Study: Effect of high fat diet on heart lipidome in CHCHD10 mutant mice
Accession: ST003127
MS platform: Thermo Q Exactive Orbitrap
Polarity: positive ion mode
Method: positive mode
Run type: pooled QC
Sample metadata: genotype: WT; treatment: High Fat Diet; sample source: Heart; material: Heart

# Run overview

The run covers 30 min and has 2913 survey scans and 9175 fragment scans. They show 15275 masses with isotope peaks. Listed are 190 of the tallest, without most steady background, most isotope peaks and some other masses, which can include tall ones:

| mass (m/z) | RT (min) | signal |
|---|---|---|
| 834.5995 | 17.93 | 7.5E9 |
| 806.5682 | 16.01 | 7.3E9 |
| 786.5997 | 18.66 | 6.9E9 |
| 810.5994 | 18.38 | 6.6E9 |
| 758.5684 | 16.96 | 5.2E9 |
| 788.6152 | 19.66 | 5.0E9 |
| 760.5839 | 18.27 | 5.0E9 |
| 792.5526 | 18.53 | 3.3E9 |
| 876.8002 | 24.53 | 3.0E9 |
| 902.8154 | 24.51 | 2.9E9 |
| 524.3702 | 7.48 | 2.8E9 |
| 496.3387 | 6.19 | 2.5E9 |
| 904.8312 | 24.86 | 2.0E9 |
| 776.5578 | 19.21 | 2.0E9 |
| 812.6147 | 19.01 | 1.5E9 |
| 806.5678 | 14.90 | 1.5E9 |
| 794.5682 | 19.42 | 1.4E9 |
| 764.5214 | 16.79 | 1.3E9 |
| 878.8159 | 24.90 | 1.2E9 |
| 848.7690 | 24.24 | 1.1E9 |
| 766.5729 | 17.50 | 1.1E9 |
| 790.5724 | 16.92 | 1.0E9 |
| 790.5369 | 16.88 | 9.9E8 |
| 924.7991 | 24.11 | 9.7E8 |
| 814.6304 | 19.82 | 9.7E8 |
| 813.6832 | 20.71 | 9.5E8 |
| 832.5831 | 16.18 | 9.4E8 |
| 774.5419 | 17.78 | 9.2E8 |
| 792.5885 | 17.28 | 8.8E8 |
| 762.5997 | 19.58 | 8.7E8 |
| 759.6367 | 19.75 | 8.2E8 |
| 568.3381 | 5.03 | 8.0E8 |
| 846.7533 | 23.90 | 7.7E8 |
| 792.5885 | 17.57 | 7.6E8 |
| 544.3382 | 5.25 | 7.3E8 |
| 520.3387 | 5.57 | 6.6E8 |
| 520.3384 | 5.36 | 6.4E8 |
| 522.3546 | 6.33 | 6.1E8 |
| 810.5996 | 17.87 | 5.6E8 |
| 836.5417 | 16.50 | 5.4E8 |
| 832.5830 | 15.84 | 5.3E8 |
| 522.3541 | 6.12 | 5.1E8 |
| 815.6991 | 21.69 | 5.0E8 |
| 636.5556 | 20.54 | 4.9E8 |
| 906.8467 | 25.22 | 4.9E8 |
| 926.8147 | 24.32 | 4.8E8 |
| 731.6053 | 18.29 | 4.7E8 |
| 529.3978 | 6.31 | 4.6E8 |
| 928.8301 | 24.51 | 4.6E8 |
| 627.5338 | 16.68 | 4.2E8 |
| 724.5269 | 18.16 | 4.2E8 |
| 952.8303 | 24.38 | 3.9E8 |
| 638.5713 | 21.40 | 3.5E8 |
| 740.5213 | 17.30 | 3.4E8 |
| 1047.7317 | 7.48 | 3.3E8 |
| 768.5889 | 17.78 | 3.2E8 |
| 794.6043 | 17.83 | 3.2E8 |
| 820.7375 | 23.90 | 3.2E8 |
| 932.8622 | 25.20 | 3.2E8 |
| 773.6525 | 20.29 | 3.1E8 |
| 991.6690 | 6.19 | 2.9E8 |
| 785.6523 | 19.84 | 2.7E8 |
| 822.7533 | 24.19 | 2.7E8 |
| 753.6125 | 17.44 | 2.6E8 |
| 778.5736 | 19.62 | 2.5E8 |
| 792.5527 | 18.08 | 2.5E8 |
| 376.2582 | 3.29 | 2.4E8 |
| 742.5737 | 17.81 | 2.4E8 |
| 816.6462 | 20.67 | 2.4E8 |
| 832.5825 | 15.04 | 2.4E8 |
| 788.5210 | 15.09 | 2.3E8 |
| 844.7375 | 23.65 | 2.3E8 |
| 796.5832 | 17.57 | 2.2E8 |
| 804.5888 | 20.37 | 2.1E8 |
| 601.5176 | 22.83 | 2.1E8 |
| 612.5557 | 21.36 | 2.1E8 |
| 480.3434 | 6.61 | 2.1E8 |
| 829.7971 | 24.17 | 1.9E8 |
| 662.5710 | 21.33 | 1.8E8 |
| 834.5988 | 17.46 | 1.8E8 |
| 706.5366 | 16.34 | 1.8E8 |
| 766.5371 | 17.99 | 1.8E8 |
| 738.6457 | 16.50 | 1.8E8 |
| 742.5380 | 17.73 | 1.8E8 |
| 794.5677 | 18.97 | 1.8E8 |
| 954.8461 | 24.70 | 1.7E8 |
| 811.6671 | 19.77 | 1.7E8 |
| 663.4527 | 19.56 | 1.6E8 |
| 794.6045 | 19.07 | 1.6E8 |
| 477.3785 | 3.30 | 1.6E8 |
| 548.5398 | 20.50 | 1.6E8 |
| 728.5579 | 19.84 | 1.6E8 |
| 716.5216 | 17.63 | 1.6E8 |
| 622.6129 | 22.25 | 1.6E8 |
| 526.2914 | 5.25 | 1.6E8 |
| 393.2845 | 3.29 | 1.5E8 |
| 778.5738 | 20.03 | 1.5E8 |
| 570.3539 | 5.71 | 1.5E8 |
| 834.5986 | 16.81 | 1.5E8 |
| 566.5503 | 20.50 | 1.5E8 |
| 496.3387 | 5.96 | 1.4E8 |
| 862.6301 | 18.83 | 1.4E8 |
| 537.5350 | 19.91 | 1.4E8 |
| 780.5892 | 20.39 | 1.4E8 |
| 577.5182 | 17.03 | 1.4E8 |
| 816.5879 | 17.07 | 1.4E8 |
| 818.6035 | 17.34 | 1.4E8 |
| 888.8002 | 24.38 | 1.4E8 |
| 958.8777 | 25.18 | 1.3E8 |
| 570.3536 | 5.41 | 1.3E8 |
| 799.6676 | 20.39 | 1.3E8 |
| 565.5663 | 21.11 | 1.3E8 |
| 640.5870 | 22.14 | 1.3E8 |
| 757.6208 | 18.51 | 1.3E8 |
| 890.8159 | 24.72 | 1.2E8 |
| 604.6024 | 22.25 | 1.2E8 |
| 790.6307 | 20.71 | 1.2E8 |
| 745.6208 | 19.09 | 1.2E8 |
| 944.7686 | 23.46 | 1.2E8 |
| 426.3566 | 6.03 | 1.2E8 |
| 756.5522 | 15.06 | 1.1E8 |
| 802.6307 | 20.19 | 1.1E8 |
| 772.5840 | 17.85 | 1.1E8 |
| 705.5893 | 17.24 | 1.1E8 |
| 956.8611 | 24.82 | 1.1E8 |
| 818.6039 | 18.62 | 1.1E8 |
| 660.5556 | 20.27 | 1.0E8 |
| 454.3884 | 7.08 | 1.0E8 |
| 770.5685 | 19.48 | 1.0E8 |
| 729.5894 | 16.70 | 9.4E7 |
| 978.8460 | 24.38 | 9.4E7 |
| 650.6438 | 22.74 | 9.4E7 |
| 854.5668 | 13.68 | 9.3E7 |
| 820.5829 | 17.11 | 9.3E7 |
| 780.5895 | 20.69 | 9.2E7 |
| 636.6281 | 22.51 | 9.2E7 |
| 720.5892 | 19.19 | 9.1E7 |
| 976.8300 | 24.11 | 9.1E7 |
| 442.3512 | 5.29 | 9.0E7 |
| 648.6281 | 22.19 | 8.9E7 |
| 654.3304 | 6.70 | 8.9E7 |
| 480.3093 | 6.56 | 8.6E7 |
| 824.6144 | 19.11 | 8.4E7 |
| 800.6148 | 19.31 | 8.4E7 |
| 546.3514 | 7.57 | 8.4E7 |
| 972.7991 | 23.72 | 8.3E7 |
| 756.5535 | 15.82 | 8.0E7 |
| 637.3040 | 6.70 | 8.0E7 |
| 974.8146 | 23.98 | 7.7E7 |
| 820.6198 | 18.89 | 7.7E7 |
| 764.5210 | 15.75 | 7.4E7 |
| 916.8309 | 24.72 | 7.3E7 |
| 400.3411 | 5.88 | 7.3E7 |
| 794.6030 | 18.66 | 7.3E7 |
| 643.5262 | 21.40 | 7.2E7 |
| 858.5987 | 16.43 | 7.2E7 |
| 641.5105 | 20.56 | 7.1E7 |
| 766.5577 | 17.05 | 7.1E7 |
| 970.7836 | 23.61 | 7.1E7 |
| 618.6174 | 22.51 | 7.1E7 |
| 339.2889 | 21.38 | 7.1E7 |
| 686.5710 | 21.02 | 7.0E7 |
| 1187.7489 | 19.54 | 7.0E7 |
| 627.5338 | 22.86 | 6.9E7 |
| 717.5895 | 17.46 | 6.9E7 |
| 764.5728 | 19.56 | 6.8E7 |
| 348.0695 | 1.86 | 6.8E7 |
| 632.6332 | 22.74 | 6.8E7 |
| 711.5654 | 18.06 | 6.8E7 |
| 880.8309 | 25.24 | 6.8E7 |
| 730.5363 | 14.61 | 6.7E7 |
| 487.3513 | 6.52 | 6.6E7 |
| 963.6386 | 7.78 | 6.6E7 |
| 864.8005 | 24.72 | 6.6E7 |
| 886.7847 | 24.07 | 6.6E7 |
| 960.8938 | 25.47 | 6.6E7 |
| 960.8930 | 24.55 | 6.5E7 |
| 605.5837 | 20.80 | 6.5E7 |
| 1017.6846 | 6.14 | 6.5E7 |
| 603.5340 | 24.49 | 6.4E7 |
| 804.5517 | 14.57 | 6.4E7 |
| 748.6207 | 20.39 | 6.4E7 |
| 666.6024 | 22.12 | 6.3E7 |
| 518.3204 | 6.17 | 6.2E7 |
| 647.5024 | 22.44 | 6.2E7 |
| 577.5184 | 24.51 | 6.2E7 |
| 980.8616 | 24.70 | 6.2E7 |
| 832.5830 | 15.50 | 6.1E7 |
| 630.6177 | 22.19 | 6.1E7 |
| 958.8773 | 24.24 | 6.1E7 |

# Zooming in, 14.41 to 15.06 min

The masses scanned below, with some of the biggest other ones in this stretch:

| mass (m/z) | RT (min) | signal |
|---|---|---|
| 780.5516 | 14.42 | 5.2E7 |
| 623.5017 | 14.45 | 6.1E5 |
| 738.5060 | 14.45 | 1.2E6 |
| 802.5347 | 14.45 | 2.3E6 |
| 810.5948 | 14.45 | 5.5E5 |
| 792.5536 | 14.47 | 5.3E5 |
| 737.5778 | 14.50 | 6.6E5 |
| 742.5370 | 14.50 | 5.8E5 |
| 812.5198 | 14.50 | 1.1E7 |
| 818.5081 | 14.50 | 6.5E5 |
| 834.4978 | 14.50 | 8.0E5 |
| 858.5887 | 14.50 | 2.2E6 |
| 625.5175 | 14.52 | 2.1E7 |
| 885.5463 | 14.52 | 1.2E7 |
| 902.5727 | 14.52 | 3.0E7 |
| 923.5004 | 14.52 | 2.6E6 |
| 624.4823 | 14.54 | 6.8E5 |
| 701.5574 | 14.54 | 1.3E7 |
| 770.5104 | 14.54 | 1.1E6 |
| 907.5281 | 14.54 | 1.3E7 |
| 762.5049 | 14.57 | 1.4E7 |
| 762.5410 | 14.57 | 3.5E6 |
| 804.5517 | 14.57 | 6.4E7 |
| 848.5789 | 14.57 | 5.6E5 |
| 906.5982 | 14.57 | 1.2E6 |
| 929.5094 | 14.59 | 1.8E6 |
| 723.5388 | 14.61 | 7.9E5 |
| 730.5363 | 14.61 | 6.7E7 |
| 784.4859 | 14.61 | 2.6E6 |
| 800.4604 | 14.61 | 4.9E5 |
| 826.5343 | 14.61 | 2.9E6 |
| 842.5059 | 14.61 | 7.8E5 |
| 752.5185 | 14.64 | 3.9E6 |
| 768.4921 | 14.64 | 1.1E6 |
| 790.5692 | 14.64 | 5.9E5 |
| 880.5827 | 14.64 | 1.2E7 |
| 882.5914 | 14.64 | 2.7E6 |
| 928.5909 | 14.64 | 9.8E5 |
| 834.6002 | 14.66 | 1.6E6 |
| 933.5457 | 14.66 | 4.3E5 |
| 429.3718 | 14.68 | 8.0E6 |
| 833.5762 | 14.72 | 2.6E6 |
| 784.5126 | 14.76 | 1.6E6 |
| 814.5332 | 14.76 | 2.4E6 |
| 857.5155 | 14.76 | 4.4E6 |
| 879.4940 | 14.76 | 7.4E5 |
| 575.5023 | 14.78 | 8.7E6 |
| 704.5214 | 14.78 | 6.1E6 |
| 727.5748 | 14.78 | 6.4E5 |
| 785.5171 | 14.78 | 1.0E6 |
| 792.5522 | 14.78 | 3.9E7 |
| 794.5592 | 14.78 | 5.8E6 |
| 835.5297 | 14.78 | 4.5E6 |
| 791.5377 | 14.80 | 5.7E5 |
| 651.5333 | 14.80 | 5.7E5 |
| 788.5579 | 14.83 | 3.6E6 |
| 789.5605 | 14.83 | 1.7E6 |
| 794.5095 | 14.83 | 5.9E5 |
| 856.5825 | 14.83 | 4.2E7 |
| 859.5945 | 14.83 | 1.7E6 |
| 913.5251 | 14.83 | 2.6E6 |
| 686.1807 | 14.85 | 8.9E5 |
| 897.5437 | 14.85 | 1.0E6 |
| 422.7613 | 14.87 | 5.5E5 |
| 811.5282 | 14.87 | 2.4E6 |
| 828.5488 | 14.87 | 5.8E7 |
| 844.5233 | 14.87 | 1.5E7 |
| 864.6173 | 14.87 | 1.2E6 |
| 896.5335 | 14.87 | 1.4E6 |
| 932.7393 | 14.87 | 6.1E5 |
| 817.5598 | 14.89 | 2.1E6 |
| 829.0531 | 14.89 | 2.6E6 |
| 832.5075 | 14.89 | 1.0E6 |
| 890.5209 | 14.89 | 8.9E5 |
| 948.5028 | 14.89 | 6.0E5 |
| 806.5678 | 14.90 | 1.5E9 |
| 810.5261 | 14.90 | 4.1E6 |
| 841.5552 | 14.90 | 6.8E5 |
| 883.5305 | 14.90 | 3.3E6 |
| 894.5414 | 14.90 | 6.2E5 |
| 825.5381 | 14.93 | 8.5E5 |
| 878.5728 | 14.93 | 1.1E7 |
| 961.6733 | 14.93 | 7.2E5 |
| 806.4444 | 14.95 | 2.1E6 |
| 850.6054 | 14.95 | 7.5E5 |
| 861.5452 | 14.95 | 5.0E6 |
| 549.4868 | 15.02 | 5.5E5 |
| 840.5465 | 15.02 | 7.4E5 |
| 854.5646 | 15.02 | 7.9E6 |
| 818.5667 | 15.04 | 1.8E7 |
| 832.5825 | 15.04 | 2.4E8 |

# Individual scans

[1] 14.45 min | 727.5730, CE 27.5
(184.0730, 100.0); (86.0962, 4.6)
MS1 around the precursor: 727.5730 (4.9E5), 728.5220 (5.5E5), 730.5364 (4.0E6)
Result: Lipid: SM 36:3;O2 (C41H79N2O6P, [M+H]+).
Assigned peaks:
- 86.0962 C5H12N+

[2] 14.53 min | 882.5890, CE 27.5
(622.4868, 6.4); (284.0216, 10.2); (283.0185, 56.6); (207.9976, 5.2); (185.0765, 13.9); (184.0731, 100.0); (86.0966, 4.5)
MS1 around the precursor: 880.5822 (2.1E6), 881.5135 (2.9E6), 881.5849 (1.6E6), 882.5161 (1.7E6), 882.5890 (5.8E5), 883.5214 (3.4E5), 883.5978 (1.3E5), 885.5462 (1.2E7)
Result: Ion formula probably C52H83NO8P+. The selected precursor is its M+2 isotope peak. Confidence 0.62. The spectrum may be mixed.

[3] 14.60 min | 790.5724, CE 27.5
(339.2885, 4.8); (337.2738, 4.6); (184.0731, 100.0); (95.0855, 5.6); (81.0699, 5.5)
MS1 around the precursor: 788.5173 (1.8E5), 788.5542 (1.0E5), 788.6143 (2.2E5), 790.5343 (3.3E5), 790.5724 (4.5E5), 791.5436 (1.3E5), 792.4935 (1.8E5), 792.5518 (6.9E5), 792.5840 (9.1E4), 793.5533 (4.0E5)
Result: Lipid: PC O-38:7 (C46H80NO7P, [M+H]+).
Assigned peaks:
- 81.0699 C6H9+
- 95.0855 C7H11+
- 337.2738 C21H37O3+
- 339.2885 C21H39O3+

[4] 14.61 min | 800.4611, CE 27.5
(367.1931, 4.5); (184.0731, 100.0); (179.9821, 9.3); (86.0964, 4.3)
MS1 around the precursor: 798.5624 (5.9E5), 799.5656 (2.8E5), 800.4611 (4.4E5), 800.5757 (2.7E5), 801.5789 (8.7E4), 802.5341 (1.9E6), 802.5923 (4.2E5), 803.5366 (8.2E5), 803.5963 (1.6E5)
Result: Probably PE 38:7, C43H72NO8P, as [M+K]+. Another ion of the same compound would help confirm this. Confidence 0.87.
Assigned peaks:
- 86.0964 C5H12N+
- 179.9821 C2H8KNO4P+

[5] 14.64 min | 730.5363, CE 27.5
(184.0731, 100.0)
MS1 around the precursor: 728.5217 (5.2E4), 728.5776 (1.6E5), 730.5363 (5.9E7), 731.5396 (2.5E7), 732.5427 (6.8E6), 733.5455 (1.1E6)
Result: The ion is C40H77NO8P+. Confidence 1.00. Class: Glycerophospholipids.

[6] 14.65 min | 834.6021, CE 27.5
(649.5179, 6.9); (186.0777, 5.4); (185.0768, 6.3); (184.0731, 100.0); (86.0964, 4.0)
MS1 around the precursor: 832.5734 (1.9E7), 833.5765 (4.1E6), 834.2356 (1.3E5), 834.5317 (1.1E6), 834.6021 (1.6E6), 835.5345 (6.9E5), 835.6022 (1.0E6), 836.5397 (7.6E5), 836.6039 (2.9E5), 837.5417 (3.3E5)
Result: Lipid: PC 40:6 (C48H84NO8P, [M+H]+).
Assigned peaks:
- 86.0964 C5H12N+

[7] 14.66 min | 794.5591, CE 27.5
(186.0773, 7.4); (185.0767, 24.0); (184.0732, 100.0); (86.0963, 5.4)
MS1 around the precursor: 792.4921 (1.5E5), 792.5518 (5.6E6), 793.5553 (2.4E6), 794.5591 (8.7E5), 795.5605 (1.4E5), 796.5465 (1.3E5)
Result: Ion formula probably C45H79NO8P+.

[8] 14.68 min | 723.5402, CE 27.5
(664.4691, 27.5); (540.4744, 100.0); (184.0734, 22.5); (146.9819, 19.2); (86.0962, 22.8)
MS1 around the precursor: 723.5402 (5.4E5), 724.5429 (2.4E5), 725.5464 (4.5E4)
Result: [M+Na]+ of SM 34:2;O2, C39H77N2O6P. Confidence 0.98.
Assigned peaks:
- 86.0962 C5H12N+
- 146.9819 C2H5NaO4P+
- 540.4744 C34H63NNaO2+
- 664.4691 C36H68NNaO6P+ (loss of C3H9N)

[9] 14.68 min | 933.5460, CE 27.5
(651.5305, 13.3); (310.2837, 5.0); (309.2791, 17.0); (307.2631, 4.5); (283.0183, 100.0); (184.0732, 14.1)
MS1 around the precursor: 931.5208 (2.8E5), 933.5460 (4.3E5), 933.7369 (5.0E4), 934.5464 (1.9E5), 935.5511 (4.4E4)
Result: Probably PI 40:6, C49H83O13P, as [M+Na]+. Confidence 0.71.
Assigned peaks:
- 283.0183 C6H13NaO9P+
- 307.2631 C20H35O2+
- 309.2791 C20H37O2+

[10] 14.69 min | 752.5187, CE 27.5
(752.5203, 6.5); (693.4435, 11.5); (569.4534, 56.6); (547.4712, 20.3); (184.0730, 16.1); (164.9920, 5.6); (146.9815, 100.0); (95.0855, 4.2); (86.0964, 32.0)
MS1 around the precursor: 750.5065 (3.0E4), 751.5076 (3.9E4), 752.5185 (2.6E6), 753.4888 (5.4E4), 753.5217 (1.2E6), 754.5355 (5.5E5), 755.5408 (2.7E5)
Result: Appears at about the same time as scan 5, and the two masses fit one molecule, C40H76NO8P, as [M+H]+ there and [M+Na]+ here. So this ion is probably C40H76NNaO8P+.
Assigned peaks:
- 86.0964 C5H12N+
- 95.0855 C7H11+
- 146.9815 C2H5NaO4P+
- 164.9920 C2H7NaO5P+
- 693.4435 C37H67NaO8P+ (loss of C3H9N)
- 752.5203 C40H76NNaO8P+ precursor

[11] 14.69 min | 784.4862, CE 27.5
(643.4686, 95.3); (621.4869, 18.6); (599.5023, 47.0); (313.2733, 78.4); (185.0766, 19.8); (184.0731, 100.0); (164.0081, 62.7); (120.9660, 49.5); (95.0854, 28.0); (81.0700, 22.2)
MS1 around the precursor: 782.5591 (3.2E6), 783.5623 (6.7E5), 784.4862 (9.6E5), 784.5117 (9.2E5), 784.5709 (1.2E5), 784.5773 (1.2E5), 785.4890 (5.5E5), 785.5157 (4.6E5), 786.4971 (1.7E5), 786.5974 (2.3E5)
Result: Comes out with scan 4, and together they fit one molecule, C43H72NO8P, as [M+K]+ there and [M+Na]+ here. The ion is then C43H72NNaO8P+.
Assigned peaks:
- 81.0700 C6H9+
- 95.0854 C7H11+
- 164.0081 C2H8NNaO4P+
- 313.2733 C19H37O3+
- 643.4686 C41H64NaO4+

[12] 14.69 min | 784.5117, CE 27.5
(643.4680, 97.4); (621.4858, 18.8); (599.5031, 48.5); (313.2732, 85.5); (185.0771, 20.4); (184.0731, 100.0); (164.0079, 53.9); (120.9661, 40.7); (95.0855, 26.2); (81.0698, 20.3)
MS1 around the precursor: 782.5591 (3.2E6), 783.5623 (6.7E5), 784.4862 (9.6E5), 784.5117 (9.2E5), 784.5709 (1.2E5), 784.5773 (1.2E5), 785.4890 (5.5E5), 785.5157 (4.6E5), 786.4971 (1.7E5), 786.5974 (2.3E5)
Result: [M+H]+ of PS 36:4, C42H74NO10P. Confidence 0.94.
Assigned peaks:
- 81.0698 C6H9+
- 95.0855 C7H11+
- 313.2732 C19H37O3+
- 599.5031 C39H67O4+
- 643.4680 C36H68O7P+

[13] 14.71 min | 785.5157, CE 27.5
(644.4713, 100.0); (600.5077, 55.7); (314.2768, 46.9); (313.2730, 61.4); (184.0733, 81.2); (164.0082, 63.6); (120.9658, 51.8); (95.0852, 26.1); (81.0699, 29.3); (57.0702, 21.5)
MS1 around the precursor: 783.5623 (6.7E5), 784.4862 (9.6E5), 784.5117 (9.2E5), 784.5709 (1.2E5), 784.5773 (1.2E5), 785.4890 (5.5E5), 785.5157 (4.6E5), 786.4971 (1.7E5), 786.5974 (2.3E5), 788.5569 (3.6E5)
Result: The ion is C42H75NO10P+. The selected precursor is its M+1 isotope peak. The spectrum may be mixed.

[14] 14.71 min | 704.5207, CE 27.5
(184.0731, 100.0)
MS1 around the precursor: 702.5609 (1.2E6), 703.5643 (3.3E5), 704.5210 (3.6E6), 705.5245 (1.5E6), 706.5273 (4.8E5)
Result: Ion C38H75NO8P+, likely [M+H]+ of C38H74NO8P; structure open. Confidence 0.96. Class: Glycerophospholipids.

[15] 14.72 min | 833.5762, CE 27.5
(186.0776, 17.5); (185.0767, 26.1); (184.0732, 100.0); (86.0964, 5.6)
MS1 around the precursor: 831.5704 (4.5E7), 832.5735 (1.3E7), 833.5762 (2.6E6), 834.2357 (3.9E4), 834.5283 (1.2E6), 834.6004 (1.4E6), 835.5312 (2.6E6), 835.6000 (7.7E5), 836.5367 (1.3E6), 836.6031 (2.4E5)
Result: Ion formula probably C47H82N2O8P+. Another ion of the same compound would help confirm this. Confidence 0.62.
Assigned peaks:
- 86.0964 C5H12N+

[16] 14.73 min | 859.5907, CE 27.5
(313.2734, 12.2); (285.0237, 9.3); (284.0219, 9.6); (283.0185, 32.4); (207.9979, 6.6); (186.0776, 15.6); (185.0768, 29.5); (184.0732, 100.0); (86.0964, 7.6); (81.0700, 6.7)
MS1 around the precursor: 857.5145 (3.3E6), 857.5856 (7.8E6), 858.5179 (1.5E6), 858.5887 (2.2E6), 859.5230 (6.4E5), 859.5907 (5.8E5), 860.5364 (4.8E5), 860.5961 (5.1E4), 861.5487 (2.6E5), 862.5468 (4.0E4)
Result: Ion formula probably C49H84N2O8P+. Another ion of the same compound would help confirm this. Confidence 0.67. The spectrum may be mixed.
Assigned peaks:
- 81.0700 C6H9+
- 86.0964 C5H12N+
- 313.2734 C19H37O3+

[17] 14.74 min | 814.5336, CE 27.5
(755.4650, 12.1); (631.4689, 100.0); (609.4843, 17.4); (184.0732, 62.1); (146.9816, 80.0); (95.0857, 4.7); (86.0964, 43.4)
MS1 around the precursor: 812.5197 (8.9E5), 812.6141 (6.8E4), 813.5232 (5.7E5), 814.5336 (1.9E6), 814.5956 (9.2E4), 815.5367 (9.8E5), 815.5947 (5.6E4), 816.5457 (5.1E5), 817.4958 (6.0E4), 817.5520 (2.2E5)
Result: Ion C45H78NNaO8P+, likely [M+Na]+ of C45H78NO8P; structure open. Confidence 0.97. Class: Glycerophospholipids.
Assigned peaks:
- 86.0964 C5H12N+
- 95.0857 C7H11+
- 146.9816 C2H5NaO4P+

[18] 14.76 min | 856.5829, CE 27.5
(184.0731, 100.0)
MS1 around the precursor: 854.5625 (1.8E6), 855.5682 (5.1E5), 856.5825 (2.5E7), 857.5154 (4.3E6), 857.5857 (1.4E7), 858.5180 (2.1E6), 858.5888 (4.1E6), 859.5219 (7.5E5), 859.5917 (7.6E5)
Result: Fragments are those of a phosphatidylcholine. Mass fits PC 42:9, C50H82NO8P, as [M+H]+.

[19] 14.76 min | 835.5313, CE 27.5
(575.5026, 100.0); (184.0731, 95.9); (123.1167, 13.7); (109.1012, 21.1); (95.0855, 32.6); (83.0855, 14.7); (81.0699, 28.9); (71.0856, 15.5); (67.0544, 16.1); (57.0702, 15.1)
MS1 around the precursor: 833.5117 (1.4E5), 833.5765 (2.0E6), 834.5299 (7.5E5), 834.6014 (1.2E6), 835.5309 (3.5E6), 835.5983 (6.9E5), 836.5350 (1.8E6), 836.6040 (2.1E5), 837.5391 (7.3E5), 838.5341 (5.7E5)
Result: Small ions: 123.1167 C9H15+, 109.1012 C8H13+, 95.0855 C7H11+, 83.0855 C6H11+, 81.0699 C6H9+, 71.0856 C5H11+, 67.0544 C5H7+, 57.0702 C4H9+. Formula: undetermined. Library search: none.

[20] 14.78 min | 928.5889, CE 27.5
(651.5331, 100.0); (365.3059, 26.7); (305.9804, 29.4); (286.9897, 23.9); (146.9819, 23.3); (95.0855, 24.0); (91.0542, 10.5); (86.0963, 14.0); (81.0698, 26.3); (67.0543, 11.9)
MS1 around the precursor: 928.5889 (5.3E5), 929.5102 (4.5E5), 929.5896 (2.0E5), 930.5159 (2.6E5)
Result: Appears at about the same time as scan 9, and the two masses fit one molecule, C49H83O13P, as [M+Na]+ there and [M+NH4]+ here. The ion is then C49H87NO13P+.
Assigned peaks:
- 67.0543 C5H7+
- 81.0698 C6H9+
- 91.0542 C7H7+
- 95.0855 C7H11+
- 365.3059 C23H41O3+

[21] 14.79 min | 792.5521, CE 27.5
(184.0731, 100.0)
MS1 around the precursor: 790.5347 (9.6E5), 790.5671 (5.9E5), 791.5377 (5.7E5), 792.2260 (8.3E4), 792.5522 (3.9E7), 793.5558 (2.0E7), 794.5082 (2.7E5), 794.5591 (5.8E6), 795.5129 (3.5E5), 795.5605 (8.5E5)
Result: Ion formula probably C45H79NO8P+.

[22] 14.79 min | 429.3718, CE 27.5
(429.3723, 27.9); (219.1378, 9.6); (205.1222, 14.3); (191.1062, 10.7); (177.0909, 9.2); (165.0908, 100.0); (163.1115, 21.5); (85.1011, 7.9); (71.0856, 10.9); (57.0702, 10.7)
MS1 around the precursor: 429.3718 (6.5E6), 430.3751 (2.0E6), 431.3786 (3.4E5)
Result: The ion is C29H49O2+. Confidence 0.99. Class: Prenol lipids.
Assigned peaks:
- 57.0702 C4H9+
- 71.0856 C5H11+
- 85.1011 C6H13+
- 163.1115 C11H15O+
- 165.0908 C10H13O2+
- 177.0909 C11H13O2+
- 191.1062 C12H15O2+
- 205.1222 C13H17O2+
- 219.1378 C14H19O2+
- 429.3723 C29H49O2+ precursor

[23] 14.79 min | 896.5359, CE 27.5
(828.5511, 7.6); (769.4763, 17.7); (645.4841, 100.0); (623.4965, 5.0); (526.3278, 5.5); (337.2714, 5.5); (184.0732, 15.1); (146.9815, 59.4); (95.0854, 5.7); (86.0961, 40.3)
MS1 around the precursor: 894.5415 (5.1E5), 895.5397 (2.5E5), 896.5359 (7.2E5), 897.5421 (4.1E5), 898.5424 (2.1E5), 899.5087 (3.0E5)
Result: Small ions: 95.0854 C7H11+, 86.0961 C5H12N+. Formula: undetermined. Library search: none.

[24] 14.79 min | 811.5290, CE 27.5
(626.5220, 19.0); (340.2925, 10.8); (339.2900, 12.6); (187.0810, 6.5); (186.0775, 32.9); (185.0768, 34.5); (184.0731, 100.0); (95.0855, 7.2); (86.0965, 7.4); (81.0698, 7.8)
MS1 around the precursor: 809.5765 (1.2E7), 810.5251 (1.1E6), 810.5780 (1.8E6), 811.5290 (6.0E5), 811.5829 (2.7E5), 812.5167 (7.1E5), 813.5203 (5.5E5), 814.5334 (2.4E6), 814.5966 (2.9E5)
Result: [M+H]+ of PS 38:5, C44H76NO10P. The selected precursor is its M+1 isotope peak. Confidence 0.92.

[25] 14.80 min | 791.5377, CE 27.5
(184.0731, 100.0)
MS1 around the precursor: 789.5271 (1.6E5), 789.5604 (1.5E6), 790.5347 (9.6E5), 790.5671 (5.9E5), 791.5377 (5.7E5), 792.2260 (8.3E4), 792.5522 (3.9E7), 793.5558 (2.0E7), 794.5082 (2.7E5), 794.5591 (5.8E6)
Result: Ion formula probably C45H77NO8P+.

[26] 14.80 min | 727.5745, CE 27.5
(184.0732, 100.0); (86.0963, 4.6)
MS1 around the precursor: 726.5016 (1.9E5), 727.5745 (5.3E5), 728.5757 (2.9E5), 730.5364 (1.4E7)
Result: Ion C41H80N2O6P+, likely [M+H]+ of C41H79N2O6P; structure open. Confidence 0.80.
Assigned peaks:
- 86.0963 C5H12N+

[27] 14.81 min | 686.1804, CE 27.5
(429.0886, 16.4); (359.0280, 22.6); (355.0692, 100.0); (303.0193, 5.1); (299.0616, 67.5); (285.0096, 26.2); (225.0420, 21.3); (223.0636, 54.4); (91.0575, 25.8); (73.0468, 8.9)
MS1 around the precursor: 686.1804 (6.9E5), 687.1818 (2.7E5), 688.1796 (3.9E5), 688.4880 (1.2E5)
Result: Reads as siloxane background ion. Confidence 0.95.

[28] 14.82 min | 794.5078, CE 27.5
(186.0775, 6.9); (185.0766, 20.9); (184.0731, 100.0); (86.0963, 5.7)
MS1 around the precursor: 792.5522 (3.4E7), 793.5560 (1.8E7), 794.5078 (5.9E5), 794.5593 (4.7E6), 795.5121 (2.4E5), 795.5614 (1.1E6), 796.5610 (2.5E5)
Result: Tentatively PE-NMe(16:0/20:3(8Z,11Z,14Z)), CCCCCC=CCC=CCC=CCCCCCCC(=O)OC(COC(=O)CCCCCCCCCCCCCCC)COP(=O)(O)OCCNC or a related isomer (C42H78NO8P, [M+K]+). Confidence 0.52. Class: Glycerophospholipids. Another ion of the same compound would help confirm this. The spectrum may be mixed.
Assigned peaks:
- 86.0963 C5H12N+

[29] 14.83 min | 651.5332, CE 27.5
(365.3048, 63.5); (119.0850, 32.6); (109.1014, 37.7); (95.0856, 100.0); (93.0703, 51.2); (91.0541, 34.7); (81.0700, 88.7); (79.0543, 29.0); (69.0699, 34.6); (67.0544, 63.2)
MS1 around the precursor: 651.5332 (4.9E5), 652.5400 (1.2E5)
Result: Tentative formulas, best first: C43H71O4+, score 0.80. If C43H71O4+: assigned product ions: 365.3048 C23H41O3+, 119.0850 C9H11+, 109.1014 C8H13+, 95.0856 C7H11+, 93.0703 C7H9+, 91.0541 C7H7+, 81.0700 C6H9+, 79.0543 C6H7+, 69.0699 C5H9+, 67.0544 C5H7+. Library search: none.

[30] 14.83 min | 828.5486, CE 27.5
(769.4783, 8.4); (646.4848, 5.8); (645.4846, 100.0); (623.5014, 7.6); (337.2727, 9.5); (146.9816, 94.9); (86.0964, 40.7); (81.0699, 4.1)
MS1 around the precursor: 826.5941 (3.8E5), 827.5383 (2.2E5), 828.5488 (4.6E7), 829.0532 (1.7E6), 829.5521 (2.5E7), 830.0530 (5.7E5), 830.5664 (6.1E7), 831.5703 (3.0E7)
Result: Ion C46H80NNaO8P+, likely [M+Na]+ of C46H80NO8P; structure open. Confidence 0.96. Class: Glycerophospholipids.
Assigned peaks:
- 81.0699 C6H9+
- 86.0964 C5H12N+
- 146.9816 C2H5NaO4P+
- 337.2727 C21H37O3+
- 769.4783 C43H71NaO8P+ (loss of C3H9N)

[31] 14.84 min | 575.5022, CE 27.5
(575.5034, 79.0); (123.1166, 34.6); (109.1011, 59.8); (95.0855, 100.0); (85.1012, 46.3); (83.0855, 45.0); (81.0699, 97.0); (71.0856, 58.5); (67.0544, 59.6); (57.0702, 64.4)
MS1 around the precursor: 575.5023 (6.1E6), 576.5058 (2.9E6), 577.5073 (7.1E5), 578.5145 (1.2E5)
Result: Ion C37H67O4+, likely [M+H-H2O]+ of C37H68O5; structure open. Confidence 0.95. Class: Glycerolipids.
Assigned peaks:
- 57.0702 C4H9+
- 67.0544 C5H7+
- 71.0856 C5H11+
- 81.0699 C6H9+
- 83.0855 C6H11+
- 85.1012 C6H13+
- 95.0855 C7H11+
- 109.1011 C8H13+
- 123.1166 C9H15+
- 575.5034 C37H67O4+ precursor

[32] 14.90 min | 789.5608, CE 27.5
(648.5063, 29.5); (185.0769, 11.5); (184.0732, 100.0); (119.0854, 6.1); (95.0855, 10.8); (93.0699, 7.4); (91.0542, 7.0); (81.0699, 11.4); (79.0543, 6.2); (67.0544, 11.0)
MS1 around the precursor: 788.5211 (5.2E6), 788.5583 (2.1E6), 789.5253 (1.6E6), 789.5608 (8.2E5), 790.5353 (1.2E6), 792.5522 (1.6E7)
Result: Small ions: 119.0854 C9H11+, 95.0855 C7H11+, 93.0699 C7H9+, 91.0542 C7H7+, 81.0699 C6H9+, 79.0543 C6H7+, 67.0544 C5H7+. Formula: undetermined. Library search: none. The spectrum may be mixed.

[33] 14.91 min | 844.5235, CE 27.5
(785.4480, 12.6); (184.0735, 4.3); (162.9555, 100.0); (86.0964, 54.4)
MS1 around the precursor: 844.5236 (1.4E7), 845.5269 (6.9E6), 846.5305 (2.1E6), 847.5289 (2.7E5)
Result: Comes out with scan 30, and together they fit one molecule, C46H80NO8P, as [M+Na]+ there and [M+K]+ here. Without that clue: Losses from the precursor: C3H9N to 785.4480. Small ions: 86.0964 C5H12N+. Formula: undetermined. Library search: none.

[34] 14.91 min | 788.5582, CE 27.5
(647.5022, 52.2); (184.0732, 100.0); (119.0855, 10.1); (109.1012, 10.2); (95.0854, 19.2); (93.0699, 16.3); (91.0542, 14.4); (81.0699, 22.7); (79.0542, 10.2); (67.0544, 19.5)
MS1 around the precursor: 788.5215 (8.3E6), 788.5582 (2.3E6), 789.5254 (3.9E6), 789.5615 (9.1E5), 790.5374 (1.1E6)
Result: Ion formula probably C46H79NO7P+. Confidence 0.60. The spectrum may be mixed.
Assigned peaks:
- 67.0544 C5H7+
- 79.0542 C6H7+
- 81.0699 C6H9+
- 91.0542 C7H7+
- 93.0699 C7H9+
- 95.0854 C7H11+
- 109.1012 C8H13+
- 119.0855 C9H11+

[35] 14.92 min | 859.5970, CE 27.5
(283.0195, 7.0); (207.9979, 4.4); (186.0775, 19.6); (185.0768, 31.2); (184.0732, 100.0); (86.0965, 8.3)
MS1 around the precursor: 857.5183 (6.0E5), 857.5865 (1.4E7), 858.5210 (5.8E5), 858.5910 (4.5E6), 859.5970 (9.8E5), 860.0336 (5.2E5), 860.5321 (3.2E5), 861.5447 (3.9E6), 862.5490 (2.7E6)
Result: Ion formula probably C49H84N2O8P+. Another ion of the same compound would help confirm this. Confidence 0.50.
Assigned peaks:
- 86.0965 C5H12N+

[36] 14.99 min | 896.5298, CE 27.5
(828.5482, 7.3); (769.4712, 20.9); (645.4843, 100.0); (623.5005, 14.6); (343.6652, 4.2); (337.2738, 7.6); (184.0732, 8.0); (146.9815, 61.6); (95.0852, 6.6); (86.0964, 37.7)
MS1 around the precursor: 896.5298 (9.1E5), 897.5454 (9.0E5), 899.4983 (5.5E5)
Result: Small ions: 95.0852 C7H11+, 86.0964 C5H12N+. Formula: undetermined. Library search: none.

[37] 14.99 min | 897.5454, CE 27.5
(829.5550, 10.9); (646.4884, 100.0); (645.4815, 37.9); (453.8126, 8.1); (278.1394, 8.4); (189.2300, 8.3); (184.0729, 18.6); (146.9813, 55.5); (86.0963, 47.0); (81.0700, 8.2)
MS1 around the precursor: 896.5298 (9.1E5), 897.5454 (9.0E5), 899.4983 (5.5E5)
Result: Small ions: 86.0963 C5H12N+, 81.0700 C6H9+. Formula: undetermined. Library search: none.

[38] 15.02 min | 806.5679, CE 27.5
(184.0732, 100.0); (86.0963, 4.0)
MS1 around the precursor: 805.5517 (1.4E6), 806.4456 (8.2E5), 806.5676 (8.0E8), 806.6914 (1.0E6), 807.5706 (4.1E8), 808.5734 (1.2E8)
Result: Appears at about the same time as scan 30, and the two masses fit one molecule, C46H80NO8P, as [M+Na]+ there and [M+H]+ here. [M+H]+ of PC 38:6, C46H80NO8P. Confidence 0.97.
Assigned peaks:
- 86.0963 C5H12N+

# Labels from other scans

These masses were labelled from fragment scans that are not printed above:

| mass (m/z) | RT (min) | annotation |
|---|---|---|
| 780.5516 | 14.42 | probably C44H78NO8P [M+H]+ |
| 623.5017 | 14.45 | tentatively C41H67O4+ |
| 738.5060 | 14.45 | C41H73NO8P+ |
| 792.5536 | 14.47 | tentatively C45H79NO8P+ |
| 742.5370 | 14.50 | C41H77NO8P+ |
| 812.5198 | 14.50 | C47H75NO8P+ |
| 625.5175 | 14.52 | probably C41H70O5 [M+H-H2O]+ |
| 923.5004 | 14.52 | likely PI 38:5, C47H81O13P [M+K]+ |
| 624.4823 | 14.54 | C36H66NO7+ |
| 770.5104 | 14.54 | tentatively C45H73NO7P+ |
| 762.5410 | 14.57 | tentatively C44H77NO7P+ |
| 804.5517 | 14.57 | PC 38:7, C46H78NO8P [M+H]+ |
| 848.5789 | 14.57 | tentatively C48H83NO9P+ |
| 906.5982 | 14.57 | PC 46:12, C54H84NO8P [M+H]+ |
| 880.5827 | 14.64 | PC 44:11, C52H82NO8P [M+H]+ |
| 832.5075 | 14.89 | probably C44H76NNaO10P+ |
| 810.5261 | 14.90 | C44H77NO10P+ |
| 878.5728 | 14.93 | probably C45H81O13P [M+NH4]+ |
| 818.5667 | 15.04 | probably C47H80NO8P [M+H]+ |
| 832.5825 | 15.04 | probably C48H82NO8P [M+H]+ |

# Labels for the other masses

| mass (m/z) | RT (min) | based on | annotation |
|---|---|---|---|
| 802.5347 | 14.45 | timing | probably [M+Na]+ of the molecule that gives 780.5516 (C44H78NO8P) |
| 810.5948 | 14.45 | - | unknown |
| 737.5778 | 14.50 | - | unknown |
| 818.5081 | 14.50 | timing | probably [M+K]+ of the molecule that gives 780.5516 (C44H78NO8P) |
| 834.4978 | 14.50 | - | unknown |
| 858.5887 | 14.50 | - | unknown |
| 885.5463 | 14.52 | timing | probably [M+H]+ of the molecule that gives 923.5004 (likely PI 38:5) |
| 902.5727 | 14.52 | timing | probably [M+NH4]+ of the molecule that gives 923.5004 (likely PI 38:5) |
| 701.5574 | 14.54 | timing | probably [M+H]+ of the molecule that gives 723.5388 (SM 34:2;O2) |
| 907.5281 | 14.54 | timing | probably [M+Na]+ of the molecule that gives 923.5004 (likely PI 38:5) |
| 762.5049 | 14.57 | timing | probably [M+H]+ of the molecule that gives 800.4604 (likely PE 38:7) |
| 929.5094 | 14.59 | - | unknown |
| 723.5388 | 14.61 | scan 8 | SM 34:2;O2, C39H77N2O6P [M+Na]+ |
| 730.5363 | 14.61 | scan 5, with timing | probably [M+H]+ of the molecule that gives 752.5185 (C40H76NO8P) |
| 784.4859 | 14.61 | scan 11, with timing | probably [M+Na]+ of the molecule that gives 800.4604 (likely PE 38:7) |
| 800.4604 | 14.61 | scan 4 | likely PE 38:7, C43H72NO8P [M+K]+ |
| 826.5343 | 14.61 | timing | probably [M+Na]+ of the molecule that gives 804.5517 (PC 38:7) |
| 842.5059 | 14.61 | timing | probably [M+K]+ of the molecule that gives 804.5517 (PC 38:7) |
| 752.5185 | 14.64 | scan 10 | probably C40H76NO8P [M+Na]+ |
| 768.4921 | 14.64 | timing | probably [M+K]+ of the molecule that gives 752.5185 (C40H76NO8P) |
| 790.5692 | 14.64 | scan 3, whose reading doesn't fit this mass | unknown |
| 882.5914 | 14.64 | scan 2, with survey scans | probably an isotope peak of 880.5827 |
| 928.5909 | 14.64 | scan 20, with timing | probably [M+NH4]+ of the molecule that gives 933.5457 (likely PI 40:6) |
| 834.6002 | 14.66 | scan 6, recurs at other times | PC 40:6, C48H84NO8P [M+H]+ (perhaps background, or a peak's tail) |
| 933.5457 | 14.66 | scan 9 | likely PI 40:6, C49H83O13P [M+Na]+ |
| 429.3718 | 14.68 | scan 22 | C29H49O2+ |
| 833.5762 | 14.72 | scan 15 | tentatively C47H82N2O8P+ |
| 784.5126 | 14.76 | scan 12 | PS 36:4, C42H74NO10P [M+H]+ |
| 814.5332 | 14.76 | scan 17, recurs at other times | probably C45H78NO8P [M+Na]+ (perhaps background, or a peak's tail) |
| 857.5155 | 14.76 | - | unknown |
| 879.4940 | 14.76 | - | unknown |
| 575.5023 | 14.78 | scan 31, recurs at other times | probably C37H68O5 [M+H-H2O]+ (perhaps background, or a peak's tail) |
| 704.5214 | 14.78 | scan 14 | probably C38H74NO8P [M+H]+ |
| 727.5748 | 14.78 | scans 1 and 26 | SM 36:3;O2, C41H79N2O6P [M+H]+ |
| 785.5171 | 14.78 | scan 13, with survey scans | probably an isotope peak of 784.5126 |
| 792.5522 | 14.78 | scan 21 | tentatively C45H79NO8P+ |
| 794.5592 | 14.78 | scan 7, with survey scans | probably an isotope peak of 792.5522 |
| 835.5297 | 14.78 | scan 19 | unknown |
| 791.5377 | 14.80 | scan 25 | perhaps an isotope peak of C45H77NO8P+ |
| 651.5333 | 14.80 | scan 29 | unknown |
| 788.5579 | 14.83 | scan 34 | tentatively C46H79NO7P+ (the spectrum may be mixed) |
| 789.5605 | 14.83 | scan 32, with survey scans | probably an isotope peak of 788.5579 |
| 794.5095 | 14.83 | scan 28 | tentatively PE-NMe(16:0/20:3(8Z,11Z,14Z)) or an isomer, C42H78NO8P [M+K]+ (the spectrum may be mixed) |
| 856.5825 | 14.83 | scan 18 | PC 42:9, C50H82NO8P [M+H]+ |
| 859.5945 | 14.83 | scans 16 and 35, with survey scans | probably an isotope peak of 856.5825, and not the ion that its scan alone suggests |
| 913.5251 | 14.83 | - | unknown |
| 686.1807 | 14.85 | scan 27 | probably a siloxane background ion |
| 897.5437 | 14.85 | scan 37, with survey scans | probably an isotope peak of 896.5335 |
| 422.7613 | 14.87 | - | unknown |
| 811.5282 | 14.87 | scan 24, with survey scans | probably an isotope peak of 810.5261 |
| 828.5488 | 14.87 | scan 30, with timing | probably [M+Na]+ of the molecule that gives 806.5678 (PC 38:6) |
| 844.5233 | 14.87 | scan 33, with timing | probably [M+K]+ of the molecule that gives 806.5678 (PC 38:6) |
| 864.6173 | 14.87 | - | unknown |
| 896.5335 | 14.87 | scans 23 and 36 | unknown |
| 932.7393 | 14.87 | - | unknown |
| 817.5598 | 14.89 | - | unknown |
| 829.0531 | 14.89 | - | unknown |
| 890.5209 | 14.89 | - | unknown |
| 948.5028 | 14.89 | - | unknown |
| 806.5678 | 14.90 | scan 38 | PC 38:6, C46H80NO8P [M+H]+ |
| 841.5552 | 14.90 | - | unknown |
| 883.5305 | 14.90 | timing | probably [M+Na]+ of the molecule that gives 878.5728 (C45H81O13P) |
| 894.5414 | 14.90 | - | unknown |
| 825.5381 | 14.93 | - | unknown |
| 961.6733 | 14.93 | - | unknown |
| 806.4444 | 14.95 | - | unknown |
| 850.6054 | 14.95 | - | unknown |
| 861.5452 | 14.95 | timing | probably [M+H]+ of the molecule that gives 878.5728 (C45H81O13P) |
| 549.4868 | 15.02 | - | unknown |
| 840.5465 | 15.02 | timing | probably [M+Na]+ of the molecule that gives 818.5667 (C47H80NO8P) |
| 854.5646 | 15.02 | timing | probably [M+Na]+ of the molecule that gives 832.5825 (C48H82NO8P) |

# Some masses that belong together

- At 14.42 min, 3 masses probably come from one molecule, C44H78NO8P: 780.5516 [M+H]+, 802.5347 [M+Na]+ and 818.5081 [M+K]+.
- At 14.52 min, 4 masses probably come from one molecule, likely PI 38:5 (C47H81O13P): 923.5004 [M+K]+, 885.5463 [M+H]+, 907.5281 [M+Na]+ and 902.5727 [M+NH4]+.
- At 14.57 min, 3 masses probably come from one molecule, PC 38:7 (C46H78NO8P): 804.5517 [M+H]+, 826.5343 [M+Na]+ and 842.5059 [M+K]+.
- At 14.61 min, 2 masses probably come from one molecule, SM 34:2;O2 (C39H77N2O6P): 723.5388 [M+Na]+ and 701.5574 [M+H]+.
- At 14.61 min, 3 masses probably come from one molecule, likely PE 38:7 (C43H72NO8P): 800.4604 [M+K]+, 762.5049 [M+H]+ and 784.4859 [M+Na]+.
- At 14.64 min, 3 masses probably come from one molecule, C40H76NO8P: 752.5185 [M+Na]+, 730.5363 [M+H]+ and 768.4921 [M+K]+.
- At 14.66 min, 2 masses probably come from one molecule, likely PI 40:6 (C49H83O13P): 933.5457 [M+Na]+ and 928.5909 [M+NH4]+.
- At 14.90 min, 3 masses probably come from one molecule, PC 38:6 (C46H80NO8P): 806.5678 [M+H]+, 828.5488 [M+Na]+ and 844.5233 [M+K]+.
- At 14.93 min, 3 masses probably come from one molecule, C45H81O13P: 878.5728 [M+NH4]+, 861.5452 [M+H]+ and 883.5305 [M+Na]+.
- At 15.04 min, 2 masses probably come from one molecule, C48H82NO8P: 832.5825 [M+H]+ and 854.5646 [M+Na]+.
- At 15.04 min, 2 masses probably come from one molecule, C47H80NO8P: 818.5667 [M+H]+ and 840.5465 [M+Na]+.